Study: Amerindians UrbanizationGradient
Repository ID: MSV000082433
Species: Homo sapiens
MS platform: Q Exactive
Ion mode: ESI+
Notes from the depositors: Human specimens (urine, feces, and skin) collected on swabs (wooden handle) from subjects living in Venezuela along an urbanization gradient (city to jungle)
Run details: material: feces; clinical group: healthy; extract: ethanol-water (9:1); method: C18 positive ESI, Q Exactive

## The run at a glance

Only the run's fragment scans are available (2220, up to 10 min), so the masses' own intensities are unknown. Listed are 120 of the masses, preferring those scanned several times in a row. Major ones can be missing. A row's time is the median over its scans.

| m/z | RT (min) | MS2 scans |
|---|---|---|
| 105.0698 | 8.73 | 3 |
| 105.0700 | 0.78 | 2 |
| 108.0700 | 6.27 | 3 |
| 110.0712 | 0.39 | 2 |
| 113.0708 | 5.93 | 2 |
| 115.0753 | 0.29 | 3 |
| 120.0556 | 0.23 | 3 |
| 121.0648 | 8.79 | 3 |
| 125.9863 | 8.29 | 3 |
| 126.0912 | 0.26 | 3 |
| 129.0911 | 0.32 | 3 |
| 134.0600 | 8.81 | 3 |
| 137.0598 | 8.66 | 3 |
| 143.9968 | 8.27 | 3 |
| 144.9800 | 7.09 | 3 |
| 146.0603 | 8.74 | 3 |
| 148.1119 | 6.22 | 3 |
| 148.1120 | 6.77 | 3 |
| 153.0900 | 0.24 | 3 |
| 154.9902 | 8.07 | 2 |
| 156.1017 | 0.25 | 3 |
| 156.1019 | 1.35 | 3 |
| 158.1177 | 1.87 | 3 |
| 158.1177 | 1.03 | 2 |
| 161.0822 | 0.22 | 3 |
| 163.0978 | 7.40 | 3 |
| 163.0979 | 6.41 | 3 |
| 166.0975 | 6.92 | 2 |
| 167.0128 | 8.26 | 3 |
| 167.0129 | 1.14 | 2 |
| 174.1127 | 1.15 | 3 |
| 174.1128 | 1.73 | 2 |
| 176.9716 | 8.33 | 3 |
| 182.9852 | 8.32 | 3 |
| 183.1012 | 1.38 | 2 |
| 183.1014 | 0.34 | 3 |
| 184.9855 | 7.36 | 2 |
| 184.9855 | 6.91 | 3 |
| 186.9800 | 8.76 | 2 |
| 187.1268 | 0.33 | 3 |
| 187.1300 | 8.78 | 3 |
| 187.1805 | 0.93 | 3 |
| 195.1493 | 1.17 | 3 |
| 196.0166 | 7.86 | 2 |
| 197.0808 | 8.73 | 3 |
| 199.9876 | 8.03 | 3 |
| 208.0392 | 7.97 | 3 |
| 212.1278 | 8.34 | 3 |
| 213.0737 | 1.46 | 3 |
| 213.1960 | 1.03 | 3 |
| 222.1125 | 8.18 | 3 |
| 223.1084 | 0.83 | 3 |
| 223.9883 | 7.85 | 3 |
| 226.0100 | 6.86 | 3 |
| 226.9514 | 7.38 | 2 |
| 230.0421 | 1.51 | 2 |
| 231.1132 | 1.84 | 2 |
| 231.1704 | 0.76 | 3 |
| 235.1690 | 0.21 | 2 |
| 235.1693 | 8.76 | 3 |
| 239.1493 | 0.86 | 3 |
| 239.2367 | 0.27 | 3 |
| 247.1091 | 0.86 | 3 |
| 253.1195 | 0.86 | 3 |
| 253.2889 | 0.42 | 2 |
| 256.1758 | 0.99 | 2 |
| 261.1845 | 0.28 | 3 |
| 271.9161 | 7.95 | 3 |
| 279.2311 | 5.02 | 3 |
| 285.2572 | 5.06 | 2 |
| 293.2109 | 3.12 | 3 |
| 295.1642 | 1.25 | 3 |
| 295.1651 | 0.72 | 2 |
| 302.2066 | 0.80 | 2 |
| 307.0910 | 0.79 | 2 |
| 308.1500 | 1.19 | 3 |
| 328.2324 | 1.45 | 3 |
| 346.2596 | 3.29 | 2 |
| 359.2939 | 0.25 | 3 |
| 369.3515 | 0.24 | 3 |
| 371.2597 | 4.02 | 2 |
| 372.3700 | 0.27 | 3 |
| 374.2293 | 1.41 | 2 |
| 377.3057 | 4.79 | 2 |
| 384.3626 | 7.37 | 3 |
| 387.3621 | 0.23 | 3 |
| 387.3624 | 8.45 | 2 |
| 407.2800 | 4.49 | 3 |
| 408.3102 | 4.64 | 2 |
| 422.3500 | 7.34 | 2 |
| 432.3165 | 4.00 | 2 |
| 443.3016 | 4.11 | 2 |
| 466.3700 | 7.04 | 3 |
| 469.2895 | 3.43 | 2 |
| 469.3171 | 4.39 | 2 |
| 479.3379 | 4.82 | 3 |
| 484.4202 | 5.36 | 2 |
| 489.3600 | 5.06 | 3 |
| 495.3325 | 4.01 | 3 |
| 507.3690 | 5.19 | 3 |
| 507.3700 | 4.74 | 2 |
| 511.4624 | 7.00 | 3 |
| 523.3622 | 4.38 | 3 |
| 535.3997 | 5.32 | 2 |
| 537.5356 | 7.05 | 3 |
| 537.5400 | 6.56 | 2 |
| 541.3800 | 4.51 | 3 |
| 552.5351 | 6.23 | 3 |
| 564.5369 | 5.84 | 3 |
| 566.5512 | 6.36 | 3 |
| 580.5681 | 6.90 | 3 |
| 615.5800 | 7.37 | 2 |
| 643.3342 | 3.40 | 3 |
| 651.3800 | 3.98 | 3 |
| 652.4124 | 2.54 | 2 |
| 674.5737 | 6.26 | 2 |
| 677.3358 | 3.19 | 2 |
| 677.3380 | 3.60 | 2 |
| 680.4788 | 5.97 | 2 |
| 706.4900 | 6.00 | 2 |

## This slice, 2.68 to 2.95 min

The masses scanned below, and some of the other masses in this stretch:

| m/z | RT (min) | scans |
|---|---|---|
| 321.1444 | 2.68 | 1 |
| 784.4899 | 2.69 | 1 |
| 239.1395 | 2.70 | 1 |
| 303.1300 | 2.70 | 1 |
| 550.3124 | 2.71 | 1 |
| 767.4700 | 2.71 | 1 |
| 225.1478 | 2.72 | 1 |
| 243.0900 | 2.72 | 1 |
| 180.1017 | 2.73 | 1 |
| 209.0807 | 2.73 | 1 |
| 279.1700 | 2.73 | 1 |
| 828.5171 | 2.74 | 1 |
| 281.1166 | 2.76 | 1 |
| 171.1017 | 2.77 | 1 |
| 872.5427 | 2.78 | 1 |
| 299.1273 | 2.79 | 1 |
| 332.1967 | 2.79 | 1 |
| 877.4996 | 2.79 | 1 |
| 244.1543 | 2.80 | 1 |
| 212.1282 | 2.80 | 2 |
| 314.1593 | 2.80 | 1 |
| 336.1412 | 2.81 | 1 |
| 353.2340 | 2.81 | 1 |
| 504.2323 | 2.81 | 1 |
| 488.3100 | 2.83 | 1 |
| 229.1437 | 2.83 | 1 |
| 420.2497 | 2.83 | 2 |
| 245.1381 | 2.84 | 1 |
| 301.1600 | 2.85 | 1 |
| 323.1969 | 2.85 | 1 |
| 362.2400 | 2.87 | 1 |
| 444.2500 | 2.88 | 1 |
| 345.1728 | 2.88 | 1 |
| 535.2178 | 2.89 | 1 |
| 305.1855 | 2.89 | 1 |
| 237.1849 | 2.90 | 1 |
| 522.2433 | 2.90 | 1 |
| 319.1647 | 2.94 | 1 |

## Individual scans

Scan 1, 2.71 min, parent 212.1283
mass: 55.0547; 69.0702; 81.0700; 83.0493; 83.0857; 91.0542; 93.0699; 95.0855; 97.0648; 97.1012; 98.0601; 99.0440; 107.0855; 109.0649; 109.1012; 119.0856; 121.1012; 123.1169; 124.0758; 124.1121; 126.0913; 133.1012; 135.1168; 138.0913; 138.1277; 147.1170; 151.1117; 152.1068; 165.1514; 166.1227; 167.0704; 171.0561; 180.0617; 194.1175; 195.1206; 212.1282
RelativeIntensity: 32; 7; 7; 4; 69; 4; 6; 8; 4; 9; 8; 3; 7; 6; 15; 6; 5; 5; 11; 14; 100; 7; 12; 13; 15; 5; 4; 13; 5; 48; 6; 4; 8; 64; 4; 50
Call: Ion formula C11H18NO3+; adduct and structure open. Estimated probability 1.00.
Peak assignments:
212.1282 precursor
194.1175 C11H16NO2+ (loss of H2O)
167.0704 C9H11O3+ (loss of C2H7N)
166.1227 C10H16NO+ (loss of CH2O2)
152.1068 C9H14NO+ (loss of C2H4O2)
151.1117 C10H15O+ (loss of CH3NO2)
138.1277 C9H16N+ (loss of C2H2O3)
138.0913 C8H12NO+ (loss of C3H6O2)
135.1168 C10H15+ (loss of CH3NO3)
133.1012 C10H13+ (loss of CH5NO3)
126.0913 C7H12NO+ (loss of C4H6O2)
124.1121 C8H14N+ (loss of C3H4O3)
124.0758 C7H10NO+ (loss of C4H8O2)
123.1169 C9H15+ (loss of C2H3NO3)
119.0856 C9H11+ (loss of C2H7NO3)
109.1012 C8H13+ (loss of C3H5NO3)
109.0649 C7H9O+ (loss of C4H9NO2)
107.0855 C8H11+ (loss of C3H7NO3)
98.0601 C5H8NO+ (loss of C6H10O2)
97.1012 C7H13+ (loss of C4H5NO3)
97.0648 C6H9O+ (loss of C5H9NO2)
95.0855 C7H11+ (loss of C4H7NO3)
93.0699 C7H9+ (loss of C4H9NO3)
83.0857 C6H11+ (loss of C5H7NO3)
81.0700 C6H9+ (loss of C5H9NO3)
69.0702 C5H9+ (loss of C6H9NO3)
55.0547 C4H7+ (loss of C7H11NO3)

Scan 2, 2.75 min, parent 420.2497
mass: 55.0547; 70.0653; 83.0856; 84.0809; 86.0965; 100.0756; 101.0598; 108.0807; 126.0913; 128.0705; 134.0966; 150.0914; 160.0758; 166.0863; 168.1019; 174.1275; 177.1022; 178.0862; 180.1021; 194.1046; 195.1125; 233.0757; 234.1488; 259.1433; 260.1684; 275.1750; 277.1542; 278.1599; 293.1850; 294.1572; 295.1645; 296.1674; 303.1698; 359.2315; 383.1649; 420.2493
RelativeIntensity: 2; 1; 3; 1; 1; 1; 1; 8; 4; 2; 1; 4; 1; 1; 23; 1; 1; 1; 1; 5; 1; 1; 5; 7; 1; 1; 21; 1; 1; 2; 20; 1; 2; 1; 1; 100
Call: Best ion formula, uncertain: C22H34N3O5+. This scan alone may not settle the call. Estimated probability 0.75.
Peak assignments:
420.2493 precursor
303.1698 C17H23N2O3+ (loss of C5H11NO2)
295.1645 C15H23N2O4+ (loss of C7H11NO)
293.1850 C16H25N2O3+ (loss of C6H9NO2)
277.1542 C15H21N2O3+ (loss of C7H13NO2)
275.1750 C16H23N2O2+ (loss of C6H11NO3)
259.1433 C15H19N2O2+ (loss of C7H15NO3)
234.1488 C14H20NO2+ (loss of C8H14N2O3)
194.1046 C10H14N2O2+•
180.1021 C10H14NO2+
178.0862 C10H12NO2+
174.1275 C12H16N+
168.1019 C9H14NO2+
150.0914 C9H12NO+
134.0966 C9H12N+
128.0705 C6H10NO2+
126.0913 C7H12NO+
108.0807 C7H10N+
101.0598 C5H9O2+
100.0756 C5H10NO+
86.0965 C5H12N+
84.0809 C5H10N+
83.0856 C6H11+
55.0547 C4H7+

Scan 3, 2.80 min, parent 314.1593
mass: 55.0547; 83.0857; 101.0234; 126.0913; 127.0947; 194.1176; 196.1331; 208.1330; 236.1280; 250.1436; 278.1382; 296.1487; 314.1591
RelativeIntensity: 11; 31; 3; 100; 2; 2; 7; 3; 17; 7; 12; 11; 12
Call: Ion formula C15H24NO6+; adduct and structure open. Estimated probability 0.97. Likely class: Carboxylic acids and derivatives.
Peak assignments:
314.1591 precursor
296.1487 C15H22NO5+ (loss of H2O)
278.1382 C15H20NO4+ (loss of 2 H2O)
250.1436 C14H20NO3+ (loss of CH2O2 + H2O)
236.1280 C13H18NO3+ (loss of C2H6O3)
196.1331 C11H18NO2+ (loss of C4H6O4)
126.0913 C7H12NO+ (loss of C8H12O5)
83.0857 C6H11+
55.0547 C4H7+

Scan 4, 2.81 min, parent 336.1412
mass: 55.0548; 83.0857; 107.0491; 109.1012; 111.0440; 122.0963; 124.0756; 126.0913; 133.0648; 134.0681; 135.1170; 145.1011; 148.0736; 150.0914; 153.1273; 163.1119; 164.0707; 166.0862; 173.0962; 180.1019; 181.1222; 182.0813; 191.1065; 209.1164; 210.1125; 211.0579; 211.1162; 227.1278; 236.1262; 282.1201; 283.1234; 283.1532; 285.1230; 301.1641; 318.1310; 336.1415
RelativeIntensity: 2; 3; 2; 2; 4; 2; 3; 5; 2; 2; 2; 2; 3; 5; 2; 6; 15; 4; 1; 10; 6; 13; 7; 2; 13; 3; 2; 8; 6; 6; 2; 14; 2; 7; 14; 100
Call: Ion formula C15H23NNaO6+; adduct and structure open. Another ion of the same compound would help confirm this. Estimated probability 0.95.
Peak assignments:
336.1415 precursor
318.1310 C15H21NNaO5+ (loss of H2O)
283.1532 C15H23O5+ (loss of NNaO)
236.1262 C11H19NNaO3+ (loss of C4H4O3)
227.1278 C12H19O4+ (loss of C3H4NNaO2)
211.0579 C8H12NaO5+ (loss of C7H11NO)
210.1125 C11H16NO3+ (loss of C4H7NaO3)
209.1164 C12H17O3+ (loss of C3H6NNaO3)
191.1065 C12H15O2+ (loss of C3H8NNaO4)
182.0813 C9H12NO3+ (loss of C6H11NaO3)
181.1222 C11H17O2+ (loss of C4H6NNaO4)
180.1019 C10H14NO2+ (loss of C5H9NaO4)
173.0962 C12H13O+
166.0862 C9H12NO2+ (loss of C6H11NaO4)
164.0707 C9H10NO2+ (loss of C6H13NaO4)
163.1119 C11H15O+ (loss of C4H8NNaO5)
153.1273 C10H17O+ (loss of C5H6NNaO5)
150.0914 C9H12NO+ (loss of C6H11NaO5)
148.0736 C7H11NNaO+ (loss of C8H12O5)
145.1011 C11H13+ (loss of C4H10NNaO6)
135.1170 C10H15+
133.0648 C9H9O+
126.0913 C7H12NO+
124.0756 C7H10NO+
122.0963 C8H12N+
111.0440 C6H7O2+
109.1012 C8H13+
107.0491 C7H7O+
83.0857 C6H11+
55.0548 C4H7+

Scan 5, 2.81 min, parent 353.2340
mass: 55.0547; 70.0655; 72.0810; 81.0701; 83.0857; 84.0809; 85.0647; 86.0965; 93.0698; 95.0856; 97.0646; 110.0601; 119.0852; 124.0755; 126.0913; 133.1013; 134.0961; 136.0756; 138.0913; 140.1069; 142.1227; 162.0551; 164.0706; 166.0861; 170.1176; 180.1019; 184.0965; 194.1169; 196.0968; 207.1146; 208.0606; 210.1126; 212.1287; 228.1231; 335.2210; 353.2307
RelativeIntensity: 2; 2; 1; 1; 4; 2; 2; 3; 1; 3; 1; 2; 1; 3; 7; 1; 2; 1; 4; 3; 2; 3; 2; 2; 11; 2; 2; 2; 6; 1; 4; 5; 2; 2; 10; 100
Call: Low-mass fragments fit 134.0961 C9H12N+, 133.1013 C10H13+, 119.0852 C9H11+, 95.0856 C7H11+, 93.0698 C7H9+, 86.0965 C5H12N+, 84.0809 C5H10N+, 83.0857 C6H11+, 81.0701 C6H9+, 72.0810 C4H10N+, 70.0655 C4H8N+, 55.0547 C4H7+.

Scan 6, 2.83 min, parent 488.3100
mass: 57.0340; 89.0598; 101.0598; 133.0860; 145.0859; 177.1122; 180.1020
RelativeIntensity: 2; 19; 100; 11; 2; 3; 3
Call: Likely formula C21H42O11 ([M+NH4]+, ion C21H46NO11+). Estimated probability 0.94.
Peak assignments:
133.0860 C6H13O3+
101.0598 C5H9O2+
89.0598 C4H9O2+

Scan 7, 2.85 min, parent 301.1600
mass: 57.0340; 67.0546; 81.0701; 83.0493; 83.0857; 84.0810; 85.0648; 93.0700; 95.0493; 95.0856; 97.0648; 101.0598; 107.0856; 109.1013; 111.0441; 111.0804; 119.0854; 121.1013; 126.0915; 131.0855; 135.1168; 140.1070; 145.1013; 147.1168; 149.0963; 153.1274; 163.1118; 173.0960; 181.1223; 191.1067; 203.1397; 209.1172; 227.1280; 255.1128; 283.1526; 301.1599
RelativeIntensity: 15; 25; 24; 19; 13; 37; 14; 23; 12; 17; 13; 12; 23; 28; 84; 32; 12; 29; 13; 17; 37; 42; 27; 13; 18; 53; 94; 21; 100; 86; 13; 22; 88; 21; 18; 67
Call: Low-mass fragments fit 147.1168 C11H15+, 135.1168 C10H15+, 131.0855 C10H11+, 119.0854 C9H11+, 109.1013 C8H13+, 107.0856 C8H11+, 95.0856 C7H11+, 93.0700 C7H9+, 84.0810 C5H10N+, 83.0857 C6H11+, 81.0701 C6H9+, 67.0546 C5H7+, 57.0340 C3H5O+.

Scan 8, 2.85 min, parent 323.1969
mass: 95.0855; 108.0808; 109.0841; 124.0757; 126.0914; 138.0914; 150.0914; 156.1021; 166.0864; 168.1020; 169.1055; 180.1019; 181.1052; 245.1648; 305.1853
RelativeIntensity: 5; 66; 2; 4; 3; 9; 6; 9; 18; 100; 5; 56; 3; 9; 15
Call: Best ion formula, uncertain: C17H27N2O4+. Estimated probability 0.64.
Peak assignments:
305.1853 C17H25N2O3+ (loss of H2O)
245.1648 C15H21N2O+ (loss of C2H6O3)
180.1019 C10H14NO2+ (loss of C7H13NO2)
168.1020 C9H14NO2+ (loss of C8H13NO2)
166.0864 C9H12NO2+ (loss of C8H15NO2)
156.1021 C8H14NO2+ (loss of C9H13NO2)
150.0914 C9H12NO+ (loss of C8H15NO3)
138.0914 C8H12NO+ (loss of C9H15NO3)
124.0757 C7H10NO+ (loss of C10H17NO3)
108.0808 C7H10N+
95.0855 C7H11+

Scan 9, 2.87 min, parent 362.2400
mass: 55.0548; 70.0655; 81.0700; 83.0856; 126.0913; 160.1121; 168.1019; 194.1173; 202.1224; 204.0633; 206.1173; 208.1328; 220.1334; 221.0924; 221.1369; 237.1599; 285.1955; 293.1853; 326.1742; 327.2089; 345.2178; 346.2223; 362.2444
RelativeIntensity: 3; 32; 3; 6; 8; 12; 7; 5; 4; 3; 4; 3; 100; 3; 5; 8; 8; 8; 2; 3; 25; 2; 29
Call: Low-mass fragments fit 160.1121 C11H14N+, 83.0856 C6H11+, 70.0655 C4H8N+.

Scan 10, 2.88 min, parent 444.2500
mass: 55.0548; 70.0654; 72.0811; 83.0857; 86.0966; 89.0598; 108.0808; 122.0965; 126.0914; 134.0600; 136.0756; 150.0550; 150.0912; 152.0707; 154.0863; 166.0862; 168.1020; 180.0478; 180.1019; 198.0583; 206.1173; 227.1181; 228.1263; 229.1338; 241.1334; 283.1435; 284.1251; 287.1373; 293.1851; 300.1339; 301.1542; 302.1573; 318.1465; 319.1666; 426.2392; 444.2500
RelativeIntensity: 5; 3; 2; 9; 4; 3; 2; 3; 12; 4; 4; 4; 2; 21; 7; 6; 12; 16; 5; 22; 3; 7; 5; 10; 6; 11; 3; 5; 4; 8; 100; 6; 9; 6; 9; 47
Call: Likely formula C24H33N3O5 ([M+H]+, ion C24H34N3O5+). Estimated probability 0.88.
Peak assignments:
444.2500 precursor
426.2392 C24H32N3O4+ (loss of H2O)
319.1666 C17H23N2O4+ (loss of C7H11NO)
301.1542 C17H21N2O3+ (loss of C7H13NO2)
300.1339 C16H18N3O3+ (loss of C8H16O2)
293.1851 C16H25N2O3+ (loss of C8H9NO2)
287.1373 C16H19N2O3+ (loss of C8H15NO2)
283.1435 C17H19N2O2+ (loss of C7H15NO3)
241.1334 C15H17N2O+
229.1338 C14H17N2O+
227.1181 C14H15N2O+
180.1019 C10H14NO2+
168.1020 C9H14NO2+
166.0862 C9H12NO2+
154.0863 C8H12NO2+
152.0707 C8H10NO2+
150.0550 C8H8NO2+
134.0600 C8H8NO+
126.0914 C7H12NO+
86.0966 C5H12N+
83.0857 C6H11+
55.0548 C4H7+

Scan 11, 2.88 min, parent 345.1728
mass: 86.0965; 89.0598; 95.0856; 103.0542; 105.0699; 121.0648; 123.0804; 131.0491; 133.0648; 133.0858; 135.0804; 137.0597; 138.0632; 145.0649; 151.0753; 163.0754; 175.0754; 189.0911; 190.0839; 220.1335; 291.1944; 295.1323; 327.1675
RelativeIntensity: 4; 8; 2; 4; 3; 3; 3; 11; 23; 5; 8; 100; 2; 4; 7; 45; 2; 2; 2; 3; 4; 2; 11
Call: Low-mass fragments fit 89.0598 C4H9O2+. Ranked ion formulas (unconfirmed): C17H29O5S+ 0.12.

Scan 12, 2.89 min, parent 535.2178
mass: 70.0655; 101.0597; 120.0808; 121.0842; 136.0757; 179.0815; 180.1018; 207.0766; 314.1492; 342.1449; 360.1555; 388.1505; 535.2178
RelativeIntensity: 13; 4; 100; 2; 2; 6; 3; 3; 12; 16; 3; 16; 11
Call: Best ion formula, uncertain: C28H31N4O7+. Estimated probability 0.66.
Peak assignments:
535.2178 precursor
388.1505 C19H22N3O6+ (loss of C9H9NO)
342.1449 C18H20N3O4+ (loss of C10H11NO3)
314.1492 C17H20N3O3+
179.0815 C9H11N2O2+
120.0808 C8H10N+
101.0597 C5H9O2+
70.0655 C4H8N+

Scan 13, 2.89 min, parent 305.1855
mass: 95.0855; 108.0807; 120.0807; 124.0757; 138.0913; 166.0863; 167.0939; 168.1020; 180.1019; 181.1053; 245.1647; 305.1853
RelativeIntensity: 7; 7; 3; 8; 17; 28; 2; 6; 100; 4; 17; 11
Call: Ion formula C17H25N2O3+; adduct and structure open. Estimated probability 0.98.
Peak assignments:
305.1853 precursor
245.1647 C15H21N2O+ (loss of C2H4O2)
180.1019 C10H14NO2+ (loss of C7H11NO)
168.1020 C9H14NO2+ (loss of C8H11NO)
166.0863 C9H12NO2+ (loss of C8H13NO)
138.0913 C8H12NO+ (loss of C9H13NO2)
124.0757 C7H10NO+ (loss of C10H15NO2)
108.0807 C7H10N+ (loss of C10H15NO3)
95.0855 C7H11+

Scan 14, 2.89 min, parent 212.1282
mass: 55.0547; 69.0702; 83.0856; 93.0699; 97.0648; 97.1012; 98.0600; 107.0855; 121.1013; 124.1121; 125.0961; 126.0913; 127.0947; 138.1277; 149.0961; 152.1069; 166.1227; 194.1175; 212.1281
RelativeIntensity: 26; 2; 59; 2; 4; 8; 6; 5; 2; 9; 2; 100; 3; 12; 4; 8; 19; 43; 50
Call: Ion formula C11H18NO3+; adduct and structure open. Estimated probability 1.00.
Peak assignments:
212.1281 precursor
194.1175 C11H16NO2+ (loss of H2O)
166.1227 C10H16NO+ (loss of CH2O2)
152.1069 C9H14NO+ (loss of C2H4O2)
138.1277 C9H16N+ (loss of C2H2O3)
126.0913 C7H12NO+ (loss of C4H6O2)
124.1121 C8H14N+ (loss of C3H4O3)
107.0855 C8H11+ (loss of C3H7NO3)
98.0600 C5H8NO+ (loss of C6H10O2)
97.1012 C7H13+ (loss of C4H5NO3)
97.0648 C6H9O+ (loss of C5H9NO2)
83.0856 C6H11+ (loss of C5H7NO3)
55.0547 C4H7+ (loss of C7H11NO3)

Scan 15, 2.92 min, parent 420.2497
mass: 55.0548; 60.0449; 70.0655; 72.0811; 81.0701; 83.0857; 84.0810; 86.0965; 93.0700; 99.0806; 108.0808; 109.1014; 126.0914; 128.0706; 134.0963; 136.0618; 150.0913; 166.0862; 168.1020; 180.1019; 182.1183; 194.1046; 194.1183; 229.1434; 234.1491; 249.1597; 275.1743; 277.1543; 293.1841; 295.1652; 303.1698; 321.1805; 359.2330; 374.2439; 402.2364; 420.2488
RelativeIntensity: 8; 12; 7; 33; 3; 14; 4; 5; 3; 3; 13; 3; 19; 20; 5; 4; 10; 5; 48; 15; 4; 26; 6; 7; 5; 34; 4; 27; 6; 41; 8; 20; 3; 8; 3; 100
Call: Ion formula C22H34N3O5+; adduct and structure open. Estimated probability 0.98.
Peak assignments:
420.2488 precursor
402.2364 C22H32N3O4+ (loss of H2O)
374.2439 C21H32N3O3+ (loss of CH2O2)
359.2330 C21H31N2O3+ (loss of CH3NO2)
321.1805 C17H25N2O4+ (loss of C5H9NO)
303.1698 C17H23N2O3+ (loss of C5H11NO2)
295.1652 C15H23N2O4+ (loss of C7H11NO)
277.1543 C15H21N2O3+ (loss of C7H13NO2)
275.1743 C16H23N2O2+ (loss of C6H11NO3)
249.1597 C14H21N2O2+ (loss of C8H13NO3)
234.1491 C14H20NO2+ (loss of C8H14N2O3)
229.1434 C12H21O4+ (loss of C10H13N3O)
194.1183 C11H16NO2+
194.1046 C10H14N2O2+•
182.1183 C10H16NO2+
180.1019 C10H14NO2+
168.1020 C9H14NO2+
166.0862 C9H12NO2+
150.0913 C9H12NO+
134.0963 C9H12N+
128.0706 C6H10NO2+
126.0914 C7H12NO+
109.1014 C8H13+
108.0808 C7H10N+
99.0806 C6H11O+
93.0700 C7H9+
86.0965 C5H12N+
84.0810 C5H10N+
83.0857 C6H11+
81.0701 C6H9+
72.0811 C4H10N+
70.0655 C4H8N+
60.0449 C2H6NO+
55.0548 C4H7+

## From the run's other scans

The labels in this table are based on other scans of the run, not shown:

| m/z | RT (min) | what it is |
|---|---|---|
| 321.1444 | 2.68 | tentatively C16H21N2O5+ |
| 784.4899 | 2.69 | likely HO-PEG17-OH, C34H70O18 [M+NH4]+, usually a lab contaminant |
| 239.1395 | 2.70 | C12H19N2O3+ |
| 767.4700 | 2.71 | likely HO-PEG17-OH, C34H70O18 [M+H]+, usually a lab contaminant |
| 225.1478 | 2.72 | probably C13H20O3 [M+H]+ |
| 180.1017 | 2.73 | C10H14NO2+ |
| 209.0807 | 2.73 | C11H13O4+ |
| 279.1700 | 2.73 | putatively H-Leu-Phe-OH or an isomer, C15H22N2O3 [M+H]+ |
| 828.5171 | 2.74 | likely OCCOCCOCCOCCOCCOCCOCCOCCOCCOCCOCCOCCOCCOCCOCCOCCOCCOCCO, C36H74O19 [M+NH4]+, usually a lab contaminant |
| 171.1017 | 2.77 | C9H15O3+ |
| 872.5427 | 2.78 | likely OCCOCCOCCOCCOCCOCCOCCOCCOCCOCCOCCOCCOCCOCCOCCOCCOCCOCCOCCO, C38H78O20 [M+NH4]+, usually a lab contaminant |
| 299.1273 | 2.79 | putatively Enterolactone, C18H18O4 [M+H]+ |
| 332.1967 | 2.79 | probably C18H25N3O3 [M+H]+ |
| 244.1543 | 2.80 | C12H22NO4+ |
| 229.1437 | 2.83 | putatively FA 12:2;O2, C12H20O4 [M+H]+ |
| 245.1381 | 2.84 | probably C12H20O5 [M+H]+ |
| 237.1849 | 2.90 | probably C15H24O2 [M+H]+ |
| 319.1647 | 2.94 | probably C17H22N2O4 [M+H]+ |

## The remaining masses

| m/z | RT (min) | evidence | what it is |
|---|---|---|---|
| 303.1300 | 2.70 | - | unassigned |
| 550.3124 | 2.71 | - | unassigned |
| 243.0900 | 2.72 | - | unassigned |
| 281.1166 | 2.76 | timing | probably [M+H-H2O]+ of the molecule that gives 299.1273 (putatively Enterolactone) |
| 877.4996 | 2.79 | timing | probably [M+Na]+ of the molecule that gives 872.5427 (C38H78O20), usually a lab contaminant |
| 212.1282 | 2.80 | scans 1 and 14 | C11H18NO3+ |
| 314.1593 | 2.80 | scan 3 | C15H24NO6+ |
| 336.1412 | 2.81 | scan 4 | probably C15H23NNaO6+ |
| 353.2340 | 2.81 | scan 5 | unassigned |
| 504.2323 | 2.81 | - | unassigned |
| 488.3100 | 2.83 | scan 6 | probably C21H42O11 [M+NH4]+ |
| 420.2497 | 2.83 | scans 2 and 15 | tentatively C22H34N3O5+ |
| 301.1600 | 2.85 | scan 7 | unassigned |
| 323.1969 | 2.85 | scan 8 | tentatively C17H27N2O4+ |
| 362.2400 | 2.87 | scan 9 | unassigned |
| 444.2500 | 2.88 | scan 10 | probably C24H33N3O5 [M+H]+ |
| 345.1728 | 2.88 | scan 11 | unassigned |
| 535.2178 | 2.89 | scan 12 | tentatively C28H31N4O7+ |
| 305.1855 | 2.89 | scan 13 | C17H25N2O3+ |
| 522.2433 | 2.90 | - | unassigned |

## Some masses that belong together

- At 2.78 min, 2 masses probably come from one molecule, likely OCCOCCOCCOCCOCCOCCOCCOCCOCCOCCOCCOCCOCCOCCOCCOCCOCCOCCOCCO (C38H78O20), usually a lab contaminant: 872.5427 [M+NH4]+ and 877.4996 [M+Na]+.
- At 2.79 min, 2 masses probably come from one molecule, putatively Enterolactone (C18H18O4): 299.1273 [M+H]+ and 281.1166 [M+H-H2O]+.